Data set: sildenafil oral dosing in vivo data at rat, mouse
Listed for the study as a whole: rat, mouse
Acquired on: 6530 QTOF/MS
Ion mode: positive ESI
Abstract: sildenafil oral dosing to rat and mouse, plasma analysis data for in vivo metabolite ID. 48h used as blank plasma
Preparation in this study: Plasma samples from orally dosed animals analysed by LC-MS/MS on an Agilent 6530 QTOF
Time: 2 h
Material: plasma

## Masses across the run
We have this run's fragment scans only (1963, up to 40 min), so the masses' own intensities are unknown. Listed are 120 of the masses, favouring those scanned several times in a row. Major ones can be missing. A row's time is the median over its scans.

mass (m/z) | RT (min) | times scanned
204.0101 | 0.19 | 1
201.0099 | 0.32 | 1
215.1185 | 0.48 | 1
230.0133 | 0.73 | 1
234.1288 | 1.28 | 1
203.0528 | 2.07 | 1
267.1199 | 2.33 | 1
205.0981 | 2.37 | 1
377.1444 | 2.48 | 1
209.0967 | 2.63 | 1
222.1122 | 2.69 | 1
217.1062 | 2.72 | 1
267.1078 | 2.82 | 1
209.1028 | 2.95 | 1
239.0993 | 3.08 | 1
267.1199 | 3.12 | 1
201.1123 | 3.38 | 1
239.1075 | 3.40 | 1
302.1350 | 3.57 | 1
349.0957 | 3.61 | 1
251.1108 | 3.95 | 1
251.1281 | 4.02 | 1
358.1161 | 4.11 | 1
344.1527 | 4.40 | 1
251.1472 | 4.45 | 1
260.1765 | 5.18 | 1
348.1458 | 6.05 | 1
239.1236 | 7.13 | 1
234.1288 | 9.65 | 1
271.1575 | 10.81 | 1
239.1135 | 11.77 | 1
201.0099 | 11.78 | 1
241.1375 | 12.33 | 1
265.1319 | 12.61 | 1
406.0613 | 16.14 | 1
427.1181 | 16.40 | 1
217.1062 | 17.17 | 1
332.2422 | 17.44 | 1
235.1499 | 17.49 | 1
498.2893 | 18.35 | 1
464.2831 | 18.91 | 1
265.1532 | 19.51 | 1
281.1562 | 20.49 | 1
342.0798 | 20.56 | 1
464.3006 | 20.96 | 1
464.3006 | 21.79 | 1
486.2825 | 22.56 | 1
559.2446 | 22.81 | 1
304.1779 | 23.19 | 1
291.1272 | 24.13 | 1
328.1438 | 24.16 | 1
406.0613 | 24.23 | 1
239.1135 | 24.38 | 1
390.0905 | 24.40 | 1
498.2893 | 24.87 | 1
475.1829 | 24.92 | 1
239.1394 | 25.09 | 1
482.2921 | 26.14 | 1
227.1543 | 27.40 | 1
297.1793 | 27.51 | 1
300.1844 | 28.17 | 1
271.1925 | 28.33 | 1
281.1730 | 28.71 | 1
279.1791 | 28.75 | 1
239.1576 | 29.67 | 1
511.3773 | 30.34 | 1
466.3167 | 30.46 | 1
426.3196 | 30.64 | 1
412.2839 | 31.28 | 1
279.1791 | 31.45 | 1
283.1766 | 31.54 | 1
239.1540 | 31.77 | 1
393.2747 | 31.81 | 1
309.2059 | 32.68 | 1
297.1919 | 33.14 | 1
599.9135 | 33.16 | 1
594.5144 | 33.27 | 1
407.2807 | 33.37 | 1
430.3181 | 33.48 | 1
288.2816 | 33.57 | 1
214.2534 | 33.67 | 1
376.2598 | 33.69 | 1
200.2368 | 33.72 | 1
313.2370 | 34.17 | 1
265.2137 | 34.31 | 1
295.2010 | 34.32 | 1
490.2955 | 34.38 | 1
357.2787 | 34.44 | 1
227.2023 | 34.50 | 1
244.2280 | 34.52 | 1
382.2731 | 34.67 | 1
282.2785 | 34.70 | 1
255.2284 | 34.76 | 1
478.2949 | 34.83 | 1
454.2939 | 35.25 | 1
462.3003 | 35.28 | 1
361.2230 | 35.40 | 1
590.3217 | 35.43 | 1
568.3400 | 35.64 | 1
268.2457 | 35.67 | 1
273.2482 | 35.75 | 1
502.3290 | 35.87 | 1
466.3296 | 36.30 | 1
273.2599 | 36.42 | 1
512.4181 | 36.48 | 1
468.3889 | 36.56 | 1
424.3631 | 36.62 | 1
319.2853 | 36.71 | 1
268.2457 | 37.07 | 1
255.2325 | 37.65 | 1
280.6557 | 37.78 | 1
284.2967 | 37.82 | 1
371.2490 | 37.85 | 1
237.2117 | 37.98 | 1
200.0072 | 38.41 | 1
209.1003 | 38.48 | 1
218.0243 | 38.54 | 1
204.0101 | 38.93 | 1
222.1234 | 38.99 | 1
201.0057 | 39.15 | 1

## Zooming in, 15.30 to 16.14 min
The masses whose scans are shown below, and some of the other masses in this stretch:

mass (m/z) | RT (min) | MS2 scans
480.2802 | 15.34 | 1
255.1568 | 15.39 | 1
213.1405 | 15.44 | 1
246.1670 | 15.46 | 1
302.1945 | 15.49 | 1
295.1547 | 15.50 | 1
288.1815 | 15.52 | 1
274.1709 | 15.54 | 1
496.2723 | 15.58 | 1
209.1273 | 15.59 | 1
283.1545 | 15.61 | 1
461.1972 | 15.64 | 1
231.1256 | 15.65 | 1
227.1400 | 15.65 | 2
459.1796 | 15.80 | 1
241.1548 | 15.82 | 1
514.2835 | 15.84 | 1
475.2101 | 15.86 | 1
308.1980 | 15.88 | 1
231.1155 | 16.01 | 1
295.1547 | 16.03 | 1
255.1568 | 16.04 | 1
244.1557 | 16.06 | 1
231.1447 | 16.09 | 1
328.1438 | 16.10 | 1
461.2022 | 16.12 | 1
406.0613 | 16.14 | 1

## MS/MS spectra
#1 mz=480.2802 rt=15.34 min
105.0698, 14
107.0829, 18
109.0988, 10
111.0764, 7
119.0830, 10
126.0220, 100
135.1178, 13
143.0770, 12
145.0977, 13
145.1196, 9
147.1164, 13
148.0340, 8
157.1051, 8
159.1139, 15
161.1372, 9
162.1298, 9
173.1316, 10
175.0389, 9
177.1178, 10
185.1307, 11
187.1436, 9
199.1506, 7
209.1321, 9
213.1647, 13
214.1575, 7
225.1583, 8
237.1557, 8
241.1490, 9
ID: Ion formula C26H42NO5S+; adduct and structure open. Class: Steroids and steroid derivatives.
Peak formulas, by exact mass:
- m/z 105.0698 C8H9+
- m/z 126.0220 C2H8NO3S+
- m/z 135.1178 C10H15+
- m/z 147.1164 C11H15+
- m/z 157.1051 C9H17S+
- m/z 173.1316 C13H17+
- m/z 175.0389 C10H7O3+
- m/z 199.1506 C12H23S+
- m/z 209.1321 C16H17+
- m/z 213.1647 C16H21+

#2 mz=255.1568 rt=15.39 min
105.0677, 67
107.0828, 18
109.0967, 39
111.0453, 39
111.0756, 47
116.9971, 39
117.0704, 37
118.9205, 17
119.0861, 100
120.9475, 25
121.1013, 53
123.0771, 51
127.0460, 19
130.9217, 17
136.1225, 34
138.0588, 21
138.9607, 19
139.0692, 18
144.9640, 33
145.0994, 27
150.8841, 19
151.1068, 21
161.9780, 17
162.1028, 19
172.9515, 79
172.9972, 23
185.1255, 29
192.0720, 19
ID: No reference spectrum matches. No confident formula.

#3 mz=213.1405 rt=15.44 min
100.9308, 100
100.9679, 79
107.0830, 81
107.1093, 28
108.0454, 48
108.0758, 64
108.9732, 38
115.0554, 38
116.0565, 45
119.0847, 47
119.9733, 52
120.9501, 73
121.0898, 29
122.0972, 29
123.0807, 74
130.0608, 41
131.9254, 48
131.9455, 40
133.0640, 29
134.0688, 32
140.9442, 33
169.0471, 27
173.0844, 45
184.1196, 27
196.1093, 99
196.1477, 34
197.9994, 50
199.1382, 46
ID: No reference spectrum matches. No confident formula.

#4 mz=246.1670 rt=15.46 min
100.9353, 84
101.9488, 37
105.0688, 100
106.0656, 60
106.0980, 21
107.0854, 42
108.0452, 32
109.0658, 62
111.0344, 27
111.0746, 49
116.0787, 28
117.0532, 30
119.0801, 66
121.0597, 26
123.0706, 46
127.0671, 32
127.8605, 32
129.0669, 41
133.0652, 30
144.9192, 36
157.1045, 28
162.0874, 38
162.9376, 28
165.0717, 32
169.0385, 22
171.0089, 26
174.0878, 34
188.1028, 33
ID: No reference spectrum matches. No confident formula.

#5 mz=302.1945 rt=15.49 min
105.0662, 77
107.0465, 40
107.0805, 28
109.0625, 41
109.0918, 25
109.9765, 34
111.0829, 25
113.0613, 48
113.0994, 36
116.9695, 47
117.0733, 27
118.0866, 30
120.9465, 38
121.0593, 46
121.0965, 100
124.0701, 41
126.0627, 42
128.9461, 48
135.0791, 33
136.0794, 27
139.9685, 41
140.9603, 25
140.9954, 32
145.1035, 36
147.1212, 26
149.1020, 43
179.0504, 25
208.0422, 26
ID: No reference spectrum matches. No confident formula. Small ions: 121.0965 C4H13N2O2+, 118.0866 C5H12NO2+, 107.0805 C3H11N2O2+.

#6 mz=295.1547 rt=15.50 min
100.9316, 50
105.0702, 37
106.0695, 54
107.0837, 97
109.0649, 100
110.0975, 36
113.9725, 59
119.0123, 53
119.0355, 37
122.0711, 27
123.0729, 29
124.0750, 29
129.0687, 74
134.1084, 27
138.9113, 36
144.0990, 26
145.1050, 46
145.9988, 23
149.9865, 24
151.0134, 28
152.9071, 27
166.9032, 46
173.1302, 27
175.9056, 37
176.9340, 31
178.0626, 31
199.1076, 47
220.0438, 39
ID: Ion C16H23O5+, likely [M+H]+ of C16H22O5; structure open. Much of the strong signal is not assigned to this ion.

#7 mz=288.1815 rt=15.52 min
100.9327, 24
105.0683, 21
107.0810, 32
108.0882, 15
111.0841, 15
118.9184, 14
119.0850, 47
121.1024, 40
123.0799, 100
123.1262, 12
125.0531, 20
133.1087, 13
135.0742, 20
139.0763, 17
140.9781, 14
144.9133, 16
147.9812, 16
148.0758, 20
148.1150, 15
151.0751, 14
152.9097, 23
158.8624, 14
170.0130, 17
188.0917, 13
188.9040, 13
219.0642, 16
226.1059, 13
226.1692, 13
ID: Best ion formula, uncertain: C14H26NO5+. Much of the strong signal is not assigned to this ion.

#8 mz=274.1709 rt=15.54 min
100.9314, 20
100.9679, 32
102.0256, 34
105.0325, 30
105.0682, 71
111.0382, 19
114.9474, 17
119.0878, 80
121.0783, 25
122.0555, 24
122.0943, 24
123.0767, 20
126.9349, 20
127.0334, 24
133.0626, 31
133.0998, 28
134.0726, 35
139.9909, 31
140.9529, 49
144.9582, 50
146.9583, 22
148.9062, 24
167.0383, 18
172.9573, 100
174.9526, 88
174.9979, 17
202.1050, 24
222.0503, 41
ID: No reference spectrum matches. No confident formula.

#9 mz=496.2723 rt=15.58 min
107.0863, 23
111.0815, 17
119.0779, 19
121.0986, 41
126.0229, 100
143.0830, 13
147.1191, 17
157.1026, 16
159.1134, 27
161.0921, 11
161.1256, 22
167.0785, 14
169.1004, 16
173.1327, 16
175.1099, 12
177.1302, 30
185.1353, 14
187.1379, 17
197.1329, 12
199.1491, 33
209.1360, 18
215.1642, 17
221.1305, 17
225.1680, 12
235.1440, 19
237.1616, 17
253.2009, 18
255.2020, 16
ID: Best ion formula, uncertain: C26H42NO6S+. A better scan would help confirm this.
Peak formulas, by exact mass:
- m/z 107.0863 C8H11+
- m/z 111.0815 C7H11O+
- m/z 126.0229 C2H8NO3S+
- m/z 169.1004 C13H13+
- m/z 173.1327 C13H17+
- m/z 177.1302 C9H21OS+
- m/z 185.1353 C11H21S+
- m/z 197.1329 C15H17+
- m/z 199.1491 C15H19+
- m/z 209.1360 C13H21S+
- m/z 215.1642 C12H23O3+
- m/z 225.1680 C14H25S+

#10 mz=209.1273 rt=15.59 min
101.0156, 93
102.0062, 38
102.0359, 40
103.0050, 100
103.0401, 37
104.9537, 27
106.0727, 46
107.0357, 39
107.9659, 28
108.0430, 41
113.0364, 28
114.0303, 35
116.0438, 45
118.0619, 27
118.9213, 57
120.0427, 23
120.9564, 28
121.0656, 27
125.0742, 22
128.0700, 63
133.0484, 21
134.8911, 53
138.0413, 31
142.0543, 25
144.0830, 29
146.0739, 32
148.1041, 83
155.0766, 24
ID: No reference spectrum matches. No confident formula. Small ions: 121.0656 C8H9O+.

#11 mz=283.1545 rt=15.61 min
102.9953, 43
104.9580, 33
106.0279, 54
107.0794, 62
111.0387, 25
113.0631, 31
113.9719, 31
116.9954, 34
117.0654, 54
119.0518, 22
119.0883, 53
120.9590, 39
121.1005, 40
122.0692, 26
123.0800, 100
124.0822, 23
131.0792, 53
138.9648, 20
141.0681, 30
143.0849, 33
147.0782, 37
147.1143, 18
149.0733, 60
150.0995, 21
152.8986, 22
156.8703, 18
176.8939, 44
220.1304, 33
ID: Ion C15H23O5+, likely [M+H]+ of C15H22O5; structure open. Much of the strong signal is not assigned to this ion.

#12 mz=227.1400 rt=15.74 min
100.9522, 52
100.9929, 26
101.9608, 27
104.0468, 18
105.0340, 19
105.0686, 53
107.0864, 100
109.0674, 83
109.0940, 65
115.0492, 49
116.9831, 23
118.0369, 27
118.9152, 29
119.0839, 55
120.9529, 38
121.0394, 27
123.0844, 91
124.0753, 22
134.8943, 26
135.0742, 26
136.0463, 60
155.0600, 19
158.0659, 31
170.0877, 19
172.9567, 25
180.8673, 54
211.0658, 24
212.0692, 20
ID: Best ion formula, uncertain: C11H19N2O3+. Much of the strong signal is not assigned to this ion.

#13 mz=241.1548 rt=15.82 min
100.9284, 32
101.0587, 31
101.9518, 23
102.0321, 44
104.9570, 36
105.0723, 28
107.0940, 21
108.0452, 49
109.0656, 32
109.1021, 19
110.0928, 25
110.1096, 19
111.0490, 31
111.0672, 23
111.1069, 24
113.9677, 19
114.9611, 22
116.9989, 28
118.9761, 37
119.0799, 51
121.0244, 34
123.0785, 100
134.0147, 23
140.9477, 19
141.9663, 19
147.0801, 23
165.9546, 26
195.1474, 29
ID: Best ion formula, uncertain: C12H21N2O3+. A better scan would help confirm this. Much of the strong signal is not assigned to this ion.

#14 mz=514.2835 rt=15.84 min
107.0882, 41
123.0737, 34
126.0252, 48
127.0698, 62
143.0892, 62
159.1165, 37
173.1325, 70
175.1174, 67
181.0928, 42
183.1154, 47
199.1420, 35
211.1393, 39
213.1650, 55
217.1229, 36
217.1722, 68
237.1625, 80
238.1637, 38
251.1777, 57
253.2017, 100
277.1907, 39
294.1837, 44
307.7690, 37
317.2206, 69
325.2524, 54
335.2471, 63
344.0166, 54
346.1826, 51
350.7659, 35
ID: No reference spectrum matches. No confident formula. Small ions: 173.1325 C13H17+, 159.1165 C12H15+.

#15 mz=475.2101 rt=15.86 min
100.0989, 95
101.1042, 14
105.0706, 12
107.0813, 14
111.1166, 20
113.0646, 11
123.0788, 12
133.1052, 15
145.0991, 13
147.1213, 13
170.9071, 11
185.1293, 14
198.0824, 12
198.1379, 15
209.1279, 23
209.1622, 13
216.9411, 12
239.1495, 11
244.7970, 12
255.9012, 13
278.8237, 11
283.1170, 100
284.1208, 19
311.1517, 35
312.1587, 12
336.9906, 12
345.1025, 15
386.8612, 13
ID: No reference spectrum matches. No confident formula. Small ions: 111.1166 C8H15+, 107.0813 C3H11N2O2+, 105.0706 C8H9+.

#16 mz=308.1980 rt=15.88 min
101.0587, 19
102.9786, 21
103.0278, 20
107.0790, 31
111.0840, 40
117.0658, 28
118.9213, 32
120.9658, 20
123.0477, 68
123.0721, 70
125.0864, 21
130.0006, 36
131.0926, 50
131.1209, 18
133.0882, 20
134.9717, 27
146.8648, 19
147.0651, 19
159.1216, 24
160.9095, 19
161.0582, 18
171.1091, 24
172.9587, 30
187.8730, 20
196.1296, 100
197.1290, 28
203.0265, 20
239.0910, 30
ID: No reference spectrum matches. No confident formula. Small ions: 117.0658 C4H9N2O2+.

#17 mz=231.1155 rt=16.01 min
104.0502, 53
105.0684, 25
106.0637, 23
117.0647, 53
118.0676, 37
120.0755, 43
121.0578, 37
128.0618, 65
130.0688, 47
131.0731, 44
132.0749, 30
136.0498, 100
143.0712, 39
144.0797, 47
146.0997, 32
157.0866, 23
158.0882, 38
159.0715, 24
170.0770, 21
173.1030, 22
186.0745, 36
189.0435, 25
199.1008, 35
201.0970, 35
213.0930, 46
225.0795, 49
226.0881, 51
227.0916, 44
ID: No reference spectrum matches. No confident formula. Small ions: 104.0502 C7H6N+.

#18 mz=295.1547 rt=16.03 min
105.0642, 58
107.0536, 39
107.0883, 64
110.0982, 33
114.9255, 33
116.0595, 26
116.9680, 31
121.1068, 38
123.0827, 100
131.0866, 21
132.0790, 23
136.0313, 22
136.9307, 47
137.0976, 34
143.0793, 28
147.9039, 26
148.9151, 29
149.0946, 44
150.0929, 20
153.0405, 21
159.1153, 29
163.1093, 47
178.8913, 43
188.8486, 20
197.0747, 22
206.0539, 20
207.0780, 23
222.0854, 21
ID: Best ion formula, uncertain: C16H23O5+. Much of the strong signal is not assigned to this ion.

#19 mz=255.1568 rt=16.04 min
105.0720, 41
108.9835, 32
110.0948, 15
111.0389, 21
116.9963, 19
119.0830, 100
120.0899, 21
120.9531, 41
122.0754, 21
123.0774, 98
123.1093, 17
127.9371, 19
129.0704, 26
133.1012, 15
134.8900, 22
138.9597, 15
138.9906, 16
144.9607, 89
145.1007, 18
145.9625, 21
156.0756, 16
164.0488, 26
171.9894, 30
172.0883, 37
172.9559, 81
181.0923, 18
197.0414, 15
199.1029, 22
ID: Best ion formula, uncertain: C12H24NaO4+. Much of the strong signal is not assigned to this ion.

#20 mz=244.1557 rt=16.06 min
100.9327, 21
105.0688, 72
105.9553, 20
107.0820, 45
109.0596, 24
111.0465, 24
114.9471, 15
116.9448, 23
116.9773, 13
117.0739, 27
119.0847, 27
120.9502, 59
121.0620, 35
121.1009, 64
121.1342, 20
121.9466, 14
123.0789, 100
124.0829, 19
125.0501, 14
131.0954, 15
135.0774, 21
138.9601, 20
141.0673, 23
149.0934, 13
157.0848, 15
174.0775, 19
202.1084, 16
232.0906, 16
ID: Ion C12H22NO4+, likely [M+NH4]+ of C12H18O4; structure open. Much of the strong signal is not assigned to this ion.

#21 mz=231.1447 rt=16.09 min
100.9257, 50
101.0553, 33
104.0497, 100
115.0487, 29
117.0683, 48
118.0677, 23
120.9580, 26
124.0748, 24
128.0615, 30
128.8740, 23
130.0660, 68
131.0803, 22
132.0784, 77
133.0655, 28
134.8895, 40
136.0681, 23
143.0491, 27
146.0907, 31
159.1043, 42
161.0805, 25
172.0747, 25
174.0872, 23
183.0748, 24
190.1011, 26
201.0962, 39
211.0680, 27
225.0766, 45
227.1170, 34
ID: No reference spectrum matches. No confident formula.

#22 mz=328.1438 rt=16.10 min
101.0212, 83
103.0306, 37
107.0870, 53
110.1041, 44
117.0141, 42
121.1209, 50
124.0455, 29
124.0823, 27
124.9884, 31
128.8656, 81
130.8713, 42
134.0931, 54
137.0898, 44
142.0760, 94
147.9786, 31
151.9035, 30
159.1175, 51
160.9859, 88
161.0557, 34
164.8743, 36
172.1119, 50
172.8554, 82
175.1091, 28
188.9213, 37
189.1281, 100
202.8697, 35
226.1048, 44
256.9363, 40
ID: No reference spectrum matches. No confident formula. Small ions: 172.1119 C12H14N+, 159.1175 C12H15+.

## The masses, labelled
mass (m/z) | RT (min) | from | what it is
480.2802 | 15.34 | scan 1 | C26H42NO5S+
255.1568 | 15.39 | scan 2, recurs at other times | unlabelled (perhaps background, or a peak's tail)
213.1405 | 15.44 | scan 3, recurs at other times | unlabelled (perhaps background, or a peak's tail)
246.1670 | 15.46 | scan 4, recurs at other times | unlabelled (perhaps background, or a peak's tail)
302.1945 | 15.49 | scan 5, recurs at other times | unlabelled (perhaps background, or a peak's tail)
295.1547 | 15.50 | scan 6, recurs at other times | probably C16H22O5 [M+H]+ (the spectrum may be mixed) (perhaps background, or a peak's tail)
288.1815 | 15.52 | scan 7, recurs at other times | tentatively C14H26NO5+ (the spectrum may be mixed) (perhaps background, or a peak's tail)
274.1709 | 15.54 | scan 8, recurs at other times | unlabelled (perhaps background, or a peak's tail)
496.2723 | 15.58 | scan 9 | tentatively C26H42NO6S+
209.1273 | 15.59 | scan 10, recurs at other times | unlabelled (perhaps background, or a peak's tail)
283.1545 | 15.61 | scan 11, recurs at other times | probably C15H22O5 [M+H]+ (the spectrum may be mixed) (perhaps background, or a peak's tail)
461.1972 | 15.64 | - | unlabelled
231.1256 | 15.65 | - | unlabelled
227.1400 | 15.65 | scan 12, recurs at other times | tentatively C11H19N2O3+ (the spectrum may be mixed) (perhaps background, or a peak's tail)
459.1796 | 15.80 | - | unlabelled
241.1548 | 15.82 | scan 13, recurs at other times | tentatively C12H21N2O3+ (the spectrum may be mixed) (perhaps background, or a peak's tail)
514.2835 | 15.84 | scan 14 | unlabelled
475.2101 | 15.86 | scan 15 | unlabelled
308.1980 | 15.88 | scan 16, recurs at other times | unlabelled (perhaps background, or a peak's tail)
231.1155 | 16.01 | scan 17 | unlabelled
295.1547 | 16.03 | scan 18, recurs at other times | tentatively C16H23O5+ (the spectrum may be mixed) (perhaps background, or a peak's tail)
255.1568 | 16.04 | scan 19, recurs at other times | tentatively C12H24NaO4+ (the spectrum may be mixed) (perhaps background, or a peak's tail)
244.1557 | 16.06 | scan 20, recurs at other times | probably C12H18O4 [M+NH4]+ (the spectrum may be mixed) (perhaps background, or a peak's tail)
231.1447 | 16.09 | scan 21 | unlabelled
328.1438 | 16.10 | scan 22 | unlabelled
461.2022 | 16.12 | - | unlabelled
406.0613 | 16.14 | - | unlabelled